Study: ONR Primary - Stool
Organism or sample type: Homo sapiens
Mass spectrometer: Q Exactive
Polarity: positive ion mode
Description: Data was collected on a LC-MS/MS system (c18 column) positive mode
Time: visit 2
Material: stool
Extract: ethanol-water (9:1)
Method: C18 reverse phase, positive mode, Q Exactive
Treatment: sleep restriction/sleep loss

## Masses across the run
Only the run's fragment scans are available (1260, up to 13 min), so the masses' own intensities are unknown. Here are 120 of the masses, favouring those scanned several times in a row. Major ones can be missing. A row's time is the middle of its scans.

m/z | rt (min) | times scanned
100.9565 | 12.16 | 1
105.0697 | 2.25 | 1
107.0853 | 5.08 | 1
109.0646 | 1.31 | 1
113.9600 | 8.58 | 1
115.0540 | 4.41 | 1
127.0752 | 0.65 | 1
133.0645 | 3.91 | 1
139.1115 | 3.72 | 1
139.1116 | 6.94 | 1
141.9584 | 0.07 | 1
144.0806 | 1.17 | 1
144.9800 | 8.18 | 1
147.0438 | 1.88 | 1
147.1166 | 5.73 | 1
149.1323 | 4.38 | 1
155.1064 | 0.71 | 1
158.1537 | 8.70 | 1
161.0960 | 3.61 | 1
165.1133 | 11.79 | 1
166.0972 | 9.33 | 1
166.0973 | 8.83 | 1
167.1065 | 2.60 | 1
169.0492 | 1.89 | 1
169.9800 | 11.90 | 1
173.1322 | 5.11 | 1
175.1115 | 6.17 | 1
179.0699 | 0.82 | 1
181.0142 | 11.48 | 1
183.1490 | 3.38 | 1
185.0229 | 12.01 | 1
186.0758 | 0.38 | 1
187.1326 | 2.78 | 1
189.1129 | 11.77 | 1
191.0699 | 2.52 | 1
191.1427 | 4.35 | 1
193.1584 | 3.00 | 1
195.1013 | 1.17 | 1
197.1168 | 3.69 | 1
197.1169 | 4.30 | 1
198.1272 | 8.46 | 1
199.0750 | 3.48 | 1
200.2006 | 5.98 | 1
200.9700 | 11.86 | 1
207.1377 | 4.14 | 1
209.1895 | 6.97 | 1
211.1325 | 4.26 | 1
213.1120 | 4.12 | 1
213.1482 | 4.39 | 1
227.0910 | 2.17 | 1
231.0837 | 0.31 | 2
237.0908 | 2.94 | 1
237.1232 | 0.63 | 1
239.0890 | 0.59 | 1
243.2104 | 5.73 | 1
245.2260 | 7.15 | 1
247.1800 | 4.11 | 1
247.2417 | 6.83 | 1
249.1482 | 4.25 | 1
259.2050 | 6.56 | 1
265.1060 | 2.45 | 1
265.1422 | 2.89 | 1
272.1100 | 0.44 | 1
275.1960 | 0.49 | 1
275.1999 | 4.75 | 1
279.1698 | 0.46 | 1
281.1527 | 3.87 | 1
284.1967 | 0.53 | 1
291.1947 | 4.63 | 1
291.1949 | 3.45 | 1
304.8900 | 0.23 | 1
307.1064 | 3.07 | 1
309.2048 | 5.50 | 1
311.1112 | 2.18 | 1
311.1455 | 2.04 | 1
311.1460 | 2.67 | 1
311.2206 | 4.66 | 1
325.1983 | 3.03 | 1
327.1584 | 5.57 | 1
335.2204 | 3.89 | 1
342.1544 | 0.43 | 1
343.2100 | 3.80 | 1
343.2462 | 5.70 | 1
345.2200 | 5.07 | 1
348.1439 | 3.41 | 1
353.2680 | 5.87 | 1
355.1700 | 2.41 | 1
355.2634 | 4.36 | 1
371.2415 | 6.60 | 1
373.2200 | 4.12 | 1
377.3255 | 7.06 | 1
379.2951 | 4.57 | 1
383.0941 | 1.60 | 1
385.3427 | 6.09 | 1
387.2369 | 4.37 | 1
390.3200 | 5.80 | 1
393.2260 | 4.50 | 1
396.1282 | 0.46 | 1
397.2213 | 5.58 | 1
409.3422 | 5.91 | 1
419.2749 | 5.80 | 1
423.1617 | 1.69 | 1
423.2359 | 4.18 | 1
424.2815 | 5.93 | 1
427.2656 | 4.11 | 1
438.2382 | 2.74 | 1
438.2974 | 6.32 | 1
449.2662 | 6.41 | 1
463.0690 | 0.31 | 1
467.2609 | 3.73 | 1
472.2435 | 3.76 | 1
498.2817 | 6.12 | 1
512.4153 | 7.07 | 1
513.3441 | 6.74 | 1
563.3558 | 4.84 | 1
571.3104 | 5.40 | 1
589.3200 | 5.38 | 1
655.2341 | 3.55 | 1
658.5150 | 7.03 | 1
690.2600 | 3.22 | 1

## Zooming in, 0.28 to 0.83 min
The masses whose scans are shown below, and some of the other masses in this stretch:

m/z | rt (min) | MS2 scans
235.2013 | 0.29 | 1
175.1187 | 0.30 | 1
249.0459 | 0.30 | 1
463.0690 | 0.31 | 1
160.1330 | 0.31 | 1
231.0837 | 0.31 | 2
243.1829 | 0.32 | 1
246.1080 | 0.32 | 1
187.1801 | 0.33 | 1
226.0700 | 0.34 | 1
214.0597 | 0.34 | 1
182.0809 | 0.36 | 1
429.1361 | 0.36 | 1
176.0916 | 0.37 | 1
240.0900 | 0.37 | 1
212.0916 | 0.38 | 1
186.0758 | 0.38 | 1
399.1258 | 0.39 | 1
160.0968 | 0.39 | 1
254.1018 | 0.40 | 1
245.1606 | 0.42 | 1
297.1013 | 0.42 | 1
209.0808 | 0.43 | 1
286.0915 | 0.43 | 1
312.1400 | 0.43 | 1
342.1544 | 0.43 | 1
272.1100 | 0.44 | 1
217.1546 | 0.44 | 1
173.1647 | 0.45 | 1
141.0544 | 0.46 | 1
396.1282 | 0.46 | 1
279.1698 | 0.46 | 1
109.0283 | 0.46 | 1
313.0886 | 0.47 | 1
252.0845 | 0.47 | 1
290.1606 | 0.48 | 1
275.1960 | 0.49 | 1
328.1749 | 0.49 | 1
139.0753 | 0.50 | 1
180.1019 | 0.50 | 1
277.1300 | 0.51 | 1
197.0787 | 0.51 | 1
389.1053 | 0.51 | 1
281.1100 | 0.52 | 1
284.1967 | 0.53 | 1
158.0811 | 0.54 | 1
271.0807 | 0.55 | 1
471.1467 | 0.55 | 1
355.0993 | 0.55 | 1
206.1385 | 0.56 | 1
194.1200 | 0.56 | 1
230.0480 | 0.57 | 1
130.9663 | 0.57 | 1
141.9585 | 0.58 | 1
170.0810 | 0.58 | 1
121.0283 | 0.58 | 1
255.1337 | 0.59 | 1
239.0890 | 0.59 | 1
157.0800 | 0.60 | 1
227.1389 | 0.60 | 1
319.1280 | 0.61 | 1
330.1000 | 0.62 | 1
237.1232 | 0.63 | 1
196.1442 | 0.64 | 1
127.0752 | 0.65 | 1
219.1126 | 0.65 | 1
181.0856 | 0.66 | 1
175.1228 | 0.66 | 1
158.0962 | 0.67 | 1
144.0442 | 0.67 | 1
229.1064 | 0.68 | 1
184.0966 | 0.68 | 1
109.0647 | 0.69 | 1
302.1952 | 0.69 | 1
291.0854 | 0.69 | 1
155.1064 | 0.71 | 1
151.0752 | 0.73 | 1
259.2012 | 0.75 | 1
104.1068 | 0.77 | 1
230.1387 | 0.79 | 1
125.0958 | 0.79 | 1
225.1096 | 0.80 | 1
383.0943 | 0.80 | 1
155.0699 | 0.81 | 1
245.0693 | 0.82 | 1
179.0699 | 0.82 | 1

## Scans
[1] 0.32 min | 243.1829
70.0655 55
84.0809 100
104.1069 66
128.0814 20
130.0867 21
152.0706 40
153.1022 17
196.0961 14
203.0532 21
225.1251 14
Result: Small ions: 153.1022 C8H13N2O+, 130.0867 C6H12NO2+, 128.0814 C5H10N3O+, 104.1069 C5H14NO+, 84.0809 C5H10N+, 70.0655 C4H8N+. Formula: undetermined. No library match.

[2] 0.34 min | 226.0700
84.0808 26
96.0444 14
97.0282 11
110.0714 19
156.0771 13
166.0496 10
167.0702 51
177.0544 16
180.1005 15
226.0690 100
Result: Mass differences fit C2H4O2 to 166.0496, C5H7NO3 to 97.0282. Small ions: 167.0702 C9H11O3+, 156.0771 C6H10N3O2+, 110.0714 C5H8N3+, 97.0282 C5H5O2+, 96.0444 C5H6NO+, 84.0808 C5H10N+. Formula: undetermined. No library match.

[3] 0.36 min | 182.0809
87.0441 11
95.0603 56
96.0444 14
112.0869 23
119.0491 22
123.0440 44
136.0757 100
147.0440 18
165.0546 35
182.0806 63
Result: [M+H]+ of C9H11NO3, probably Tyrosine, NC(Cc1ccc(O)cc1)C(=O)O.
Peak formulas, by exact mass:
  182.0806 = C9H12NO3+ (precursor)
  165.0546 = C9H9O3+ (loss of NH3)
  147.0440 = C9H7O2+ (loss of H2O + NH3)
  136.0757 = C8H10NO+ tyrosine immonium
  123.0440 = C7H7O2+ (loss of C2H5NO)
  119.0491 = C8H7O+ (loss of CH5NO2)
  96.0444 = C5H6NO+ (loss of C4H6O2)
  87.0441 = C4H7O2+ (loss of C5H5NO)
Ranked candidates for C9H11NO3 [M+H]+:
  Tyrosine, NC(Cc1ccc(O)cc1)C(=O)O 0.78
  o-Tyrosine, NC(Cc1ccccc1O)C(=O)O 0.03
  not listed 0.19

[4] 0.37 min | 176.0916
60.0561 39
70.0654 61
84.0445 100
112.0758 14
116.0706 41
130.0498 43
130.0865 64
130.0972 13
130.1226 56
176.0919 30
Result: C7H14NO4+; most likely C7H13NO4 as [M+H]+. No structure assigned.
Peak formulas, by exact mass:
  176.0919 = C7H14NO4+ (precursor)
  130.0865 = C6H12NO2+ (loss of CH2O2)
  130.0498 = C5H8NO3+ (loss of C2H6O)
  116.0706 = C5H10NO2+ (loss of C2H4O2)
  112.0758 = C6H10NO+ (loss of CH2O2 + H2O)
  84.0445 = C4H6NO+ (loss of C3H8O3)
  70.0654 = C4H8N+ (loss of C3H6O4)
Ranked candidates for C7H13NO4 [M+H]+:
  Poly(gamma-ethyl L-glutamate), CCOC(=O)CCC(N)C(=O)O 0.48
  not listed 0.52

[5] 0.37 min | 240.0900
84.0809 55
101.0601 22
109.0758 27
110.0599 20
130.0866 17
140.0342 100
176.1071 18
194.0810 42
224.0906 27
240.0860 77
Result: Small ions: 130.0866 C6H12NO2+, 110.0599 C6H8NO+, 109.0758 C6H9N2+, 101.0601 C5H9O2+, 84.0809 C5H10N+. Formula: undetermined. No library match.

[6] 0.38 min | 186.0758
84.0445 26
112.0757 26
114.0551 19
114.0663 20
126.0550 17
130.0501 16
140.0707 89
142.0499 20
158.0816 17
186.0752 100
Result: The ion is C8H12NO4+.
Peak formulas, by exact mass:
  186.0752 = C8H12NO4+ (precursor)
  158.0816 = C7H12NO3+ (loss of CO)
  142.0499 = C6H8NO3+ (loss of C2H4O)
  140.0707 = C7H10NO2+ (loss of CH2O2)
  130.0501 = C5H8NO3+ (loss of C3H4O)
  126.0550 = C6H8NO2+ (loss of C2H4O2)
  114.0551 = C5H8NO2+ (loss of C3H4O2)
  112.0757 = C6H10NO+ (loss of C2H2O3)
  84.0445 = C4H6NO+ (loss of C4H6O3)

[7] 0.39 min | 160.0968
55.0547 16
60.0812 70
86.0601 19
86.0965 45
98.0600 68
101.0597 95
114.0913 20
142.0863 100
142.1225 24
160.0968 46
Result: C7H14NO3+; most likely C7H13NO3 as [M+H]+. No structure assigned.
Peak formulas, by exact mass:
  160.0968 = C7H14NO3+ (precursor)
  142.0863 = C7H12NO2+ (loss of H2O)
  114.0913 = C6H12NO+ (loss of CH2O2)
  101.0597 = C5H9O2+ (loss of C2H5NO)
  98.0600 = C5H8NO+ (loss of C2H6O2)
  86.0965 = C5H12N+ (loss of C2H2O3)
  86.0601 = C4H8NO+ (loss of C3H6O2)
  60.0812 = C3H10N+ (loss of C4H4O3)
  55.0547 = C4H7+ (loss of C3H7NO3)
Ranked candidates for C7H13NO3 [M+H]+:
  C2:0 N-Acyl 5-aminovaleric acid, CC(=O)NCCCCC(=O)O 0.28
  1-(2,3-dihydroxypropyl)pyrrolidin-2-one, O=C1CCCN1CC(O)CO (in silico) 0.03
  not listed 0.69

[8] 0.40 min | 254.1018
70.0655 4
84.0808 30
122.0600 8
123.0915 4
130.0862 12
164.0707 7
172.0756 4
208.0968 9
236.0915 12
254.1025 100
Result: The ion is C12H16NO5+.
Peak formulas, by exact mass:
  254.1025 = C12H16NO5+ (precursor)
  236.0915 = C12H14NO4+ (loss of H2O)
  208.0968 = C11H14NO3+ (loss of CH2O2)
  172.0756 = C11H10NO+
  164.0707 = C9H10NO2+ (loss of C3H6O3)
  130.0862 = C6H12NO2+ (loss of C6H4O3)
  122.0600 = C7H8NO+ (loss of C5H8O4)
  84.0808 = C5H10N+ (loss of C7H6O5)
  70.0655 = C4H8N+ (loss of C8H8O5)

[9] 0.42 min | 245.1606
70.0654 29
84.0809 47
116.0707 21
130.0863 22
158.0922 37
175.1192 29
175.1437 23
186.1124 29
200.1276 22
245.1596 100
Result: C10H21N4O3+; most likely C10H20N4O3 as [M+H]+. No structure assigned.
Peak formulas, by exact mass:
  245.1596 = C10H21N4O3+ (precursor)
  186.1124 = C9H16NO3+ (loss of CH5N3)
  175.1437 = C8H19N2O2+ (loss of C2H2N2O)
  175.1192 = C6H15N4O2+ (loss of C4H6O)
  158.0922 = C6H12N3O2+ (loss of C4H9NO)
  130.0863 = C6H12NO2+ (loss of C4H9N3O)
  116.0707 = C5H10NO2+ (loss of C5H11N3O)
  84.0809 = C5H10N+ (loss of C5H11N3O3)
  70.0654 = C4H8N+ (loss of C6H13N3O3)

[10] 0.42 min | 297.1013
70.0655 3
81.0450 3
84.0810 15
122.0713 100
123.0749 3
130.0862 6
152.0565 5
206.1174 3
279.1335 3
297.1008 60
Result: Best ion formula, uncertain: C12H17N4O3S+.
Peak formulas, by exact mass:
  297.1008 = C12H17N4O3S+ (precursor)
  130.0862 = C6H12NO2+ (loss of C6H5N3OS)
  122.0713 = C6H8N3+ (loss of C6H9NO3S)
  84.0810 = C5H10N+

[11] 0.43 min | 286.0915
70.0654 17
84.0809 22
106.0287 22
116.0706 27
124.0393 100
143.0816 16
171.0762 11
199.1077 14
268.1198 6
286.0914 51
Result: C12H16NO7+; most likely C12H15NO7 as [M+H]+. No structure assigned.
Peak formulas, by exact mass:
  286.0914 = C12H16NO7+ (precursor)
  124.0393 = C6H6NO2+ (loss of C6H10O5)
  116.0706 = C5H10NO2+ (loss of C7H6O5)
  106.0287 = C6H4NO+ (loss of C6H12O6)
  84.0809 = C5H10N+
  70.0654 = C4H8N+

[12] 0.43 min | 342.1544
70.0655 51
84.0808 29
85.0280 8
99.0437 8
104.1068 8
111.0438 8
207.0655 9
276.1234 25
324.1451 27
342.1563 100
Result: Formula C16H23NO7 ([M+H]+), rings plus double bonds: 6. No structure assigned.
Peak formulas, by exact mass:
  342.1563 = C16H24NO7+ (precursor)
  324.1451 = C16H22NO6+ (loss of H2O)
  276.1234 = C15H18NO4+
  207.0655 = C11H11O4+ (loss of C5H13NO3)
  111.0438 = C6H7O2+
  104.1068 = C5H14NO+
  99.0437 = C5H7O2+
  85.0280 = C4H5O2+
  84.0808 = C5H10N+
  70.0655 = C4H8N+

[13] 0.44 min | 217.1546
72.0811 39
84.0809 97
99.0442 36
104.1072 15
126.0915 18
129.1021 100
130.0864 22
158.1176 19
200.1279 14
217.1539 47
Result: C10H21N2O3+; most likely C10H20N2O3 as [M+H]+. No structure assigned.
Peak formulas, by exact mass:
  217.1539 = C10H21N2O3+ (precursor)
  200.1279 = C10H18NO3+ (loss of NH3)
  158.1176 = C8H16NO2+ (loss of C2H5NO)
  130.0864 = C6H12NO2+ (loss of C4H9NO)
  129.1021 = C6H13N2O+ (loss of C4H8O2)
  126.0915 = C7H12NO+ (loss of C3H9NO2)
  104.1072 = C5H14NO+ (loss of C5H7NO2)
  99.0442 = C5H7O2+ (loss of C5H14N2O)
  84.0809 = C5H10N+ (loss of C5H11NO3)
  72.0811 = C4H10N+ (loss of C6H11NO3)
Ranked candidates for C10H20N2O3 [M+H]+:
  ethyl (2S)-2-acetamido-6-aminohexanoate, CCOC(=O)C(CCCCN)NC(C)=O 0.15
  Lys-C4:0, CCCC(=O)NC(CCCCN)C(=O)O 0.04
  not listed 0.81

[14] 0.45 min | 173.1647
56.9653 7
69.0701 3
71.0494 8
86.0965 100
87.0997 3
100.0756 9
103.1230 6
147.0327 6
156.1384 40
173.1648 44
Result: C9H21N2O+; most likely C9H20N2O as [M+H]+. No structure assigned.
Peak formulas, by exact mass:
  173.1648 = C9H21N2O+ (precursor)
  156.1384 = C9H18NO+ (loss of NH3)
  103.1230 = C5H15N2+ (loss of C4H6O)
  100.0756 = C5H10NO+ (loss of C4H11N)
  86.0965 = C5H12N+ (loss of C4H9NO)
  71.0494 = C4H7O+ (loss of C5H14N2)
Ranked candidates for C9H20N2O [M+H]+:
  N-(5-aminopentyl)butanamide, CCCC(=O)NCCCCCN (in silico) 0.11
  N-(5-aminopentyl)-2-methylpropanamide, CC(C)C(=O)NCCCCCN 0.05
  not listed 0.84

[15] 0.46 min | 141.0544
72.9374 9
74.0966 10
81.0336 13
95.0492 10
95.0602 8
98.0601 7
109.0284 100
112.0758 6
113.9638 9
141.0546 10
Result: C7H9O3+; most likely C7H8O3 as [M+H]+. No structure assigned.
Peak formulas, by exact mass:
  141.0546 = C7H9O3+ (precursor)
  109.0284 = C6H5O2+ (loss of CH4O)
  95.0492 = C6H7O+ (loss of CH2O2)
  81.0336 = C5H5O+ (loss of C2H4O2)
Ranked candidates for C7H8O3 [M+H]+:
  2-Methoxyhydroquinone, COc1cc(O)ccc1O 0.27
  3-Methoxycatechol, COc1cccc(O)c1O 0.05
  4-methoxybenzene-1,3-diol, COc1ccc(O)cc1O 0.05
  2-methoxyresorcinol, COc1c(O)cccc1O 0.04
  methyl (2E,4E)-6-oxohexa-2,4-dienoate, COC(=O)C=CC=CC=O 0.04
  not listed 0.55

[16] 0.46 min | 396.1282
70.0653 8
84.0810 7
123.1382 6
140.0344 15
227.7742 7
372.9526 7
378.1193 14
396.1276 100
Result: The ion is best explained as C18H22NO9+.
Peak formulas, by exact mass:
  396.1276 = C18H22NO9+ (precursor)
  378.1193 = C18H20NO8+ (loss of H2O)
  140.0344 = C6H6NO3+
  84.0810 = C5H10N+
  70.0653 = C4H8N+

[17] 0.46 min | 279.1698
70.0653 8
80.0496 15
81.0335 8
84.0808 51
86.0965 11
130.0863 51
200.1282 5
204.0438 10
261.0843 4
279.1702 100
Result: C15H23N2O3+; most likely C15H23N2O3 as [M]+. No structure assigned.
Peak formulas, by exact mass:
  279.1702 = C15H23N2O3+ (precursor)
  200.1282 = C10H18NO3+ (loss of C5H5N)
  130.0863 = C6H12NO2+ (loss of C9H11NO)
  86.0965 = C5H12N+ (loss of C10H11NO3)
  84.0808 = C5H10N+ (loss of C10H13NO3)
  81.0335 = C5H5O+ (loss of C10H18N2O2)
  80.0496 = C5H6N+ (loss of C10H17NO3)
  70.0653 = C4H8N+
Ranked candidates for C15H23N2O3 [M]+:
  CCCC(=O)NC(CCCC[n+]1ccccc1)C(=O)O (in silico) 0.21
  not listed 0.79

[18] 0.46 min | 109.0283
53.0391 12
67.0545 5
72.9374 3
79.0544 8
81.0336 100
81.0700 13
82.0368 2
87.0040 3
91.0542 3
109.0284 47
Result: The ion is C6H5O2+.
Peak formulas, by exact mass:
  109.0284 = C6H5O2+ (precursor)
  81.0336 = C5H5O+ (loss of CO)
  53.0391 = C4H5+ (loss of C2O2)
Ranked candidates:
  1,4-benzoquinone, O=C1C=CC(=O)C=C1 as [M+H]+ 0.27
  5-Hydroxymethyl-2-furancarboxaldehyde, O=Cc1ccc(CO)o1 as [M+H-H2O]+ 0.10
  1,2-Benzoquinone, O=C1C=CC=CC1=O as [M+H]+ 0.06
  not listed 0.57

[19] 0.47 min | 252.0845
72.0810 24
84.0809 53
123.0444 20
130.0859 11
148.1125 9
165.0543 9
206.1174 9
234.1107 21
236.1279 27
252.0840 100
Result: Small ions: 130.0859 C6H12NO2+, 123.0444 C7H7O2+, 84.0809 C5H10N+, 72.0810 C4H10N+. Formula: undetermined. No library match.

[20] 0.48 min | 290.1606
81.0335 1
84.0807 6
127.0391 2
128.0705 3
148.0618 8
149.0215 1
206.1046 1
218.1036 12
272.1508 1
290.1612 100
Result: Best ion formula, uncertain: C14H20N5O2+.
Peak formulas, by exact mass:
  290.1612 = C14H20N5O2+ (precursor)
  272.1508 = C14H18N5O+ (loss of H2O)
  218.1036 = C10H12N5O+ (loss of C4H8O)
  206.1046 = C11H14N2O2+•
  148.0618 = C6H6N5+ (loss of C8H14O2)
  128.0705 = C6H10NO2+ (loss of C8H10N4)
  84.0807 = C5H10N+
  81.0335 = C5H5O+

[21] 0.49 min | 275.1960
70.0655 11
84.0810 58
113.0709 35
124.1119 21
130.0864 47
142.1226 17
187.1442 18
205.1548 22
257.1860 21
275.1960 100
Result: C13H27N2O4+; most likely C13H26N2O4 as [M+H]+. No structure assigned. Class: Carboxylic acids and derivatives.
Peak formulas, by exact mass:
  275.1960 = C13H27N2O4+ (precursor)
  257.1860 = C13H25N2O3+ (loss of H2O)
  205.1548 = C9H21N2O3+ (loss of C4H6O)
  187.1442 = C9H19N2O2+ (loss of C4H8O2)
  142.1226 = C8H16NO+ (loss of C5H11NO3)
  130.0864 = C6H12NO2+ (loss of C7H15NO2)
  124.1119 = C8H14N+ (loss of C5H13NO4)
  113.0709 = C5H9N2O+ (loss of C8H18O3)
  84.0810 = C5H10N+ (loss of C8H17NO4)
  70.0655 = C4H8N+

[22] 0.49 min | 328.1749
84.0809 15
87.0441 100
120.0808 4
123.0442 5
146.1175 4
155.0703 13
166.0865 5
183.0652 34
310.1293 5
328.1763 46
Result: The ion is C16H26NO6+.
Peak formulas, by exact mass:
  328.1763 = C16H26NO6+ (precursor)
  183.0652 = C9H11O4+ (loss of C7H15NO2)
  166.0865 = C9H12NO2+ (loss of C7H14O4)
  155.0703 = C8H11O3+ (loss of C8H15NO3)
  123.0442 = C7H7O2+
  87.0441 = C4H7O2+
  84.0809 = C5H10N+

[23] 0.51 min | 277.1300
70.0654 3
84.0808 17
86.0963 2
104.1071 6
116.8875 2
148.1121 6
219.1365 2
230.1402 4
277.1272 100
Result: Small ions: 148.1121 C10H14N+, 104.1071 C5H14NO+, 86.0963 C5H12N+, 84.0808 C5H10N+, 70.0654 C4H8N+. Formula: undetermined. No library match.

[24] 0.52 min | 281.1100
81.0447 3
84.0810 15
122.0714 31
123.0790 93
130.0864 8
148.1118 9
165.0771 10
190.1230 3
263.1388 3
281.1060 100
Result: Small ions: 130.0864 C6H12NO2+, 84.0810 C5H10N+. Formula: undetermined. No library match.

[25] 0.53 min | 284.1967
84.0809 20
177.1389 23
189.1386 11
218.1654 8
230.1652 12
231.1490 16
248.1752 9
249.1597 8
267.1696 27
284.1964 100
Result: Best ion formula, uncertain: C14H26N3O3+.
Peak formulas, by exact mass:
  284.1964 = C14H26N3O3+ (precursor)
  267.1696 = C14H23N2O3+ (loss of NH3)
  249.1597 = C14H21N2O2+ (loss of H2O + NH3)
  248.1752 = C14H22N3O+ (loss of 2 H2O)
  231.1490 = C14H19N2O+ (loss of 2 H2O + NH3)
  230.1652 = C14H20N3+ (loss of 3 H2O)
  218.1654 = C13H20N3+
  189.1386 = C12H17N2+
  177.1389 = C11H17N2+ (loss of C3H9NO3)
  84.0809 = C5H10N+

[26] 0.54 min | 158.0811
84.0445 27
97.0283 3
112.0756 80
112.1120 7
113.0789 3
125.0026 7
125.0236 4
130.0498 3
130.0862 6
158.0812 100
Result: The ion is C7H12NO3+.
Peak formulas, by exact mass:
  158.0812 = C7H12NO3+ (precursor)
  130.0862 = C6H12NO2+ (loss of CO)
  112.0756 = C6H10NO+ (loss of CH2O2)
  97.0283 = C5H5O2+ (loss of C2H7NO)
  84.0445 = C4H6NO+ (loss of C3H6O2)
Ranked candidates:
  2-(ethylamino)pentanedioic acid, CCNC(CCC(=O)O)C(=O)O as [M+H-H2O]+ 0.10
  1-ethyl-5-oxopyrrolidine-2-carboxylic acid, CCN1C(=O)CCC1C(=O)O as [M+H]+ 0.06
  not listed 0.84

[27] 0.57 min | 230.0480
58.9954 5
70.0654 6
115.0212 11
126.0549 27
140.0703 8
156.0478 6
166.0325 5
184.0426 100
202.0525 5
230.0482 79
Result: C9H12NO4S+; most likely C9H11NO4S as [M+H]+. No structure assigned.
Peak formulas, by exact mass:
  230.0482 = C9H12NO4S+ (precursor)
  202.0525 = C8H12NO3S+ (loss of CO)
  184.0426 = C8H10NO2S+ (loss of CH2O2)
  166.0325 = C8H8NOS+ (loss of CH2O2 + H2O)
  156.0478 = C7H10NOS+ (loss of C2H2O3)
  140.0703 = C7H10NO2+ (loss of C2H2O2S)
  126.0549 = C6H8NO2+ (loss of C3H4O2S)
  115.0212 = C5H7OS+ (loss of C4H5NO3)
  70.0654 = C4H8N+ (loss of C5H4O4S)
  58.9954 = C2H3S+ (loss of C7H9NO4)
Ranked candidates for C9H11NO4S [M+H]+:
  CC1=C(C)C(=O)N(C(CS)C(=O)O)C1=O (in silico) 0.07
  CC1=C(O)C(=O)C2(C)SCC(C(=O)O)N12 0.05
  not listed 0.88

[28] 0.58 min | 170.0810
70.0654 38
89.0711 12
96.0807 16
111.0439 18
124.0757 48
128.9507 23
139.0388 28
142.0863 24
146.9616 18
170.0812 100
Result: Best ion formula, uncertain: C8H12NO3+.
Peak formulas, by exact mass:
  170.0812 = C8H12NO3+ (precursor)
  142.0863 = C7H12NO2+ (loss of CO)
  139.0388 = C7H7O3+ (loss of CH5N)
  124.0757 = C7H10NO+ (loss of CH2O2)
  111.0439 = C6H7O2+ (loss of C2H5NO)
  96.0807 = C6H10N+ (loss of C2H2O3)
  70.0654 = C4H8N+ (loss of C4H4O3)

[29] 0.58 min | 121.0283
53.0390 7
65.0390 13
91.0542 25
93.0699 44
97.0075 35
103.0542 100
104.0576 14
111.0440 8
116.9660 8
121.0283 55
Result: The ion is C7H5O2+.

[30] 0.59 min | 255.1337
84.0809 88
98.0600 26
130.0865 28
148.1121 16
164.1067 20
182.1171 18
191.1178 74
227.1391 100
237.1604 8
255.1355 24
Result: The ion is C12H19N2O4+.
Peak formulas, by exact mass:
  255.1355 = C12H19N2O4+ (precursor)
  227.1391 = C11H19N2O3+ (loss of CO)
  191.1178 = C11H15N2O+ (loss of CH2O2 + H2O)
  182.1171 = C10H16NO2+ (loss of C2H3NO2)
  164.1067 = C10H14NO+ (loss of C2H5NO3)
  148.1121 = C10H14N+ (loss of C2H5NO4)
  130.0865 = C6H12NO2+ (loss of C6H7NO2)
  98.0600 = C5H8NO+ (loss of C7H11NO3)
  84.0809 = C5H10N+ (loss of C7H9NO4)

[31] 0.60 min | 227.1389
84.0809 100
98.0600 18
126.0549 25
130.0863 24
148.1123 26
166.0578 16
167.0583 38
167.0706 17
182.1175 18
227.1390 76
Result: Best ion formula, uncertain: C11H19N2O3+.
Peak formulas, by exact mass:
  227.1390 = C11H19N2O3+ (precursor)
  182.1175 = C10H16NO2+ (loss of CH3NO)
  167.0706 = C9H11O3+ (loss of C2H8N2)
  167.0583 = C8H9NO3+•
  148.1123 = C10H14N+ (loss of CH5NO3)
  130.0863 = C6H12NO2+ (loss of C5H7NO)
  126.0549 = C6H8NO2+ (loss of C5H11NO)
  98.0600 = C5H8NO+ (loss of C6H11NO2)
  84.0809 = C5H10N+ (loss of C6H9NO3)
Ranked candidates for C11H18N2O3 [M+H]+:
  2-amino-6-(pent-4-ynoylamino)hexanoic acid, C#CCCC(=O)NCCCCC(N)C(=O)O 0.21
  N6-(1-Methylcycloprop-2-enecarboxamido)lysine (CpK), CC1(C(=O)NCCCCC(N)C(=O)O)C=C1 0.13
  not listed 0.66

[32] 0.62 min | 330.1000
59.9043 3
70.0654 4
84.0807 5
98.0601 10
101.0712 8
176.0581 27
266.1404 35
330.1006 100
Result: Small ions: 101.0712 C4H9N2O+, 98.0601 C5H8NO+, 84.0807 C5H10N+, 70.0654 C4H8N+. Formula: undetermined. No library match.

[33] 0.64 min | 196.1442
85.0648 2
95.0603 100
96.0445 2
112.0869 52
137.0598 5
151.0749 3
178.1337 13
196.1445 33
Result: C10H18N3O+; most likely C10H17N3O as [M+H]+. No structure assigned. Class: Fatty Acyls.
Peak formulas, by exact mass:
  196.1445 = C10H18N3O+ (precursor)
  178.1337 = C10H16N3+ (loss of H2O)
  112.0869 = C5H10N3+ (loss of C5H8O)
  95.0603 = C5H7N2+ (loss of C5H11NO)

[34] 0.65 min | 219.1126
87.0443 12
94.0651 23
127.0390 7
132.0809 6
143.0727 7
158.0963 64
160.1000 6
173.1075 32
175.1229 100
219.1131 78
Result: The ion is C12H15N2O2+.
Peak formulas, by exact mass:
  219.1131 = C12H15N2O2+ (precursor)
  175.1229 = C11H15N2+ (loss of CO2)
  173.1075 = C11H13N2+ (loss of CH2O2)
  158.0963 = C11H12N+ (loss of CH3NO2)
  132.0809 = C9H10N+ (loss of C3H5NO2)
  94.0651 = C6H8N+ (loss of C6H7NO2)
  87.0443 = C4H7O2+ (loss of C8H8N2)

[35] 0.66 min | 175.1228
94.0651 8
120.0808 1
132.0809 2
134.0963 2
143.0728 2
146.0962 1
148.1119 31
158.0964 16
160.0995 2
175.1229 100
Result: The ion is C11H15N2+. May be an in-source fragment.
Peak formulas, by exact mass:
  175.1229 = C11H15N2+ (precursor)
  158.0964 = C11H12N+ (loss of NH3)
  148.1119 = C10H14N+ (loss of HCN)
  146.0962 = C10H12N+ (loss of CH3N)
  134.0963 = C9H12N+ (loss of C2H3N)
  132.0809 = C9H10N+ (loss of C2H5N)
  120.0808 = C8H10N+ (loss of C3H5N)
  94.0651 = C6H8N+ (loss of C5H7N)

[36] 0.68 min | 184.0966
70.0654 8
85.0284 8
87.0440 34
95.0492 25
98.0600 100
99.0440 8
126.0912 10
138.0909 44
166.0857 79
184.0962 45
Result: The ion is C9H14NO3+.
Peak formulas, by exact mass:
  184.0962 = C9H14NO3+ (precursor)
  166.0857 = C9H12NO2+ (loss of H2O)
  138.0909 = C8H12NO+ (loss of CH2O2)
  126.0912 = C7H12NO+ (loss of C2H2O2)
  99.0440 = C5H7O2+ (loss of C4H7NO)
  98.0600 = C5H8NO+ (loss of C4H6O2)
  95.0492 = C6H7O+ (loss of C3H7NO2)
  87.0440 = C4H7O2+ (loss of C5H7NO)
  85.0284 = C4H5O2+ (loss of C5H9NO)
  70.0654 = C4H8N+ (loss of C5H6O3)
Ranked candidates for C9H13NO3 [M+H]+:
  4-(pent-4-ynoylamino)butanoic acid, C#CCCC(=O)NCCCC(=O)O 0.11
  not listed 0.89

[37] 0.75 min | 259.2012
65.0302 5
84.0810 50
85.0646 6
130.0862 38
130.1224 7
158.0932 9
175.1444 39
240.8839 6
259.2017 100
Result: C13H27N2O3+; most likely C13H26N2O3 as [M+H]+. No structure assigned.
Peak formulas, by exact mass:
  259.2017 = C13H27N2O3+ (precursor)
  175.1444 = C8H19N2O2+ (loss of C5H8O)
  130.1224 = C7H16NO+ (loss of C6H11NO2)
  130.0862 = C6H12NO2+ (loss of C7H15NO)
  85.0646 = C5H9O+ (loss of C8H18N2O2)
  84.0810 = C5H10N+ (loss of C8H17NO3)
Ranked candidates for C13H26N2O3 [M+H]+:
  6-(dimethylamino)-2-(pentanoylamino)hexanoic acid, CCCCC(=O)NC(CCCCN(C)C)C(=O)O 0.28
  not listed 0.72

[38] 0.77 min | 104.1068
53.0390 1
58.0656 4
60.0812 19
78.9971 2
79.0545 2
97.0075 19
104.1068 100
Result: The ion is C5H14NO+.

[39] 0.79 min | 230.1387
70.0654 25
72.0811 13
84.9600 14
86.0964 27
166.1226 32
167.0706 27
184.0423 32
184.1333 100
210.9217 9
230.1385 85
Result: Best ion formula, uncertain: C11H20NO4+. A better scan would help confirm this.
Peak formulas, by exact mass:
  230.1385 = C11H20NO4+ (precursor)
  184.1333 = C10H18NO2+ (loss of CH2O2)
  167.0706 = C9H11O3+
  166.1226 = C10H16NO+ (loss of CH2O2 + H2O)
  86.0964 = C5H12N+ (loss of C6H8O4)
  72.0811 = C4H10N+ (loss of C7H10O4)
  70.0654 = C4H8N+ (loss of C7H12O4)
Ranked candidates for C11H19NO4 [M+H]+:
  1-(5-carboxypentyl)pyrrolidine-2-carboxylic acid, O=C(O)CCCCCN1CCCC1C(=O)O 0.31
  CC(C)CC(C(=O)O)N1CCCC1C(=O)O 0.03
  not listed 0.66

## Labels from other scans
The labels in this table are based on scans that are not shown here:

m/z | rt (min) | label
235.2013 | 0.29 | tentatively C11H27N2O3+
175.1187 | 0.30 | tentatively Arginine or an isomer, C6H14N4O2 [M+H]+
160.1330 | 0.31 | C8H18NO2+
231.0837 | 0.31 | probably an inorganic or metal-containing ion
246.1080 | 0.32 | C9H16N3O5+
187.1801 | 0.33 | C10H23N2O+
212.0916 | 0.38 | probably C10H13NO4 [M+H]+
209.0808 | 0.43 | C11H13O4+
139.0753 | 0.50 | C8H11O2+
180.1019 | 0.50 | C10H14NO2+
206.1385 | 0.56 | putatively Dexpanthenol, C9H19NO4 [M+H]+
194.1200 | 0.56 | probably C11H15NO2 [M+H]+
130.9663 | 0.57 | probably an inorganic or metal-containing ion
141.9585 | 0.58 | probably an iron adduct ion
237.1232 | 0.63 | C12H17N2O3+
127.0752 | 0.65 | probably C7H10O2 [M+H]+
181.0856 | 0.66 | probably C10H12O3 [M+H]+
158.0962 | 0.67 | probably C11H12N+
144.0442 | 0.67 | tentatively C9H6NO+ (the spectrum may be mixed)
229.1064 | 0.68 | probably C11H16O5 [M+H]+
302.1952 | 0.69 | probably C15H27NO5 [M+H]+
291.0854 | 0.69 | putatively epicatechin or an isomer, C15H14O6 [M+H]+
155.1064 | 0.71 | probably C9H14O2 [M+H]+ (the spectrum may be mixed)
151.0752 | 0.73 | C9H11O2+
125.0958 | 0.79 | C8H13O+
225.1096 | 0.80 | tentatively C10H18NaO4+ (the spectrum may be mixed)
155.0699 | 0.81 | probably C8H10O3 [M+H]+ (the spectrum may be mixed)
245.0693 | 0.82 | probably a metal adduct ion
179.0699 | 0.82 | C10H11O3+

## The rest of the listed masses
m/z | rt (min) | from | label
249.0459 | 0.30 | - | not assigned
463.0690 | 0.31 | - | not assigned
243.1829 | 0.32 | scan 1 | not assigned
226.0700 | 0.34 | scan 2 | not assigned
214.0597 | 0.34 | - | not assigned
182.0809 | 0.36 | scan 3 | likely Tyrosine, C9H11NO3 [M+H]+
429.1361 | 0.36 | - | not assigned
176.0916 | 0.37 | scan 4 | probably C7H13NO4 [M+H]+
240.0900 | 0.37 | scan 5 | not assigned
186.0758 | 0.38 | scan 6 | C8H12NO4+
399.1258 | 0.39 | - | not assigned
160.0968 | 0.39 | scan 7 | probably C7H13NO3 [M+H]+
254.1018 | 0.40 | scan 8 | C12H16NO5+
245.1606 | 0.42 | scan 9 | probably C10H20N4O3 [M+H]+
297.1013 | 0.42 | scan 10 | tentatively C12H17N4O3S+
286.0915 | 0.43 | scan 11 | probably C12H15NO7 [M+H]+
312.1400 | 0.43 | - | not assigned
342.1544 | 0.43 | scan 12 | probably C16H23NO7 [M+H]+
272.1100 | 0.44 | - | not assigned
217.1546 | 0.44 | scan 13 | probably C10H20N2O3 [M+H]+
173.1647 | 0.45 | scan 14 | probably C9H20N2O [M+H]+
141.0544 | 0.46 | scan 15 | probably C7H8O3 [M+H]+
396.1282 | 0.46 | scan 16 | C18H22NO9+
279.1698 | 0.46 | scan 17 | probably C15H23N2O3 [M]+
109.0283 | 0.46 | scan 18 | C6H5O2+
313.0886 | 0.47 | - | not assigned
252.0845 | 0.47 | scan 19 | not assigned
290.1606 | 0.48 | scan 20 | tentatively C14H20N5O2+
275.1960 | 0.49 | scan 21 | probably C13H26N2O4 [M+H]+
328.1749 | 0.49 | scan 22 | C16H26NO6+
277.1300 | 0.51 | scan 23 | not assigned
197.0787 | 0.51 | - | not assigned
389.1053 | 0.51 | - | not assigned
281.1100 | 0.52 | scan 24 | not assigned
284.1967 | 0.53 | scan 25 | tentatively C14H26N3O3+
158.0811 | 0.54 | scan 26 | C7H12NO3+
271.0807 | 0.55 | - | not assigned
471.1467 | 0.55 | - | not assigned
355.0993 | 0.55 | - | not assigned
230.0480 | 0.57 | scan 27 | probably C9H11NO4S [M+H]+
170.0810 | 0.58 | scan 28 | tentatively C8H12NO3+
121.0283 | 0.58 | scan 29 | probably C7H5O2+
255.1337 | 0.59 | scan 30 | C12H19N2O4+
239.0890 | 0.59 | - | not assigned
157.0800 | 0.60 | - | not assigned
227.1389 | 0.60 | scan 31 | tentatively C11H19N2O3+
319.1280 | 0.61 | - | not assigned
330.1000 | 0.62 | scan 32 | not assigned
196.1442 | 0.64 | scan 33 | probably C10H17N3O [M+H]+
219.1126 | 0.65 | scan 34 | C12H15N2O2+
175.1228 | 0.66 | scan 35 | C11H15N2+
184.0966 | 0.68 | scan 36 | C9H14NO3+
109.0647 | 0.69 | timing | probably [M+H-H2O]+ of the molecule that gives 127.0752 (C7H10O2)
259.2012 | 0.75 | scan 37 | probably C13H26N2O3 [M+H]+
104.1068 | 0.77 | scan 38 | probably C5H14NO+
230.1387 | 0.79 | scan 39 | tentatively C11H20NO4+
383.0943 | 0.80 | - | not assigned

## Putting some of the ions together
- At 0.65 min, 2 masses probably come from one molecule, C7H10O2: 127.0752 [M+H]+ and 109.0647 [M+H-H2O]+.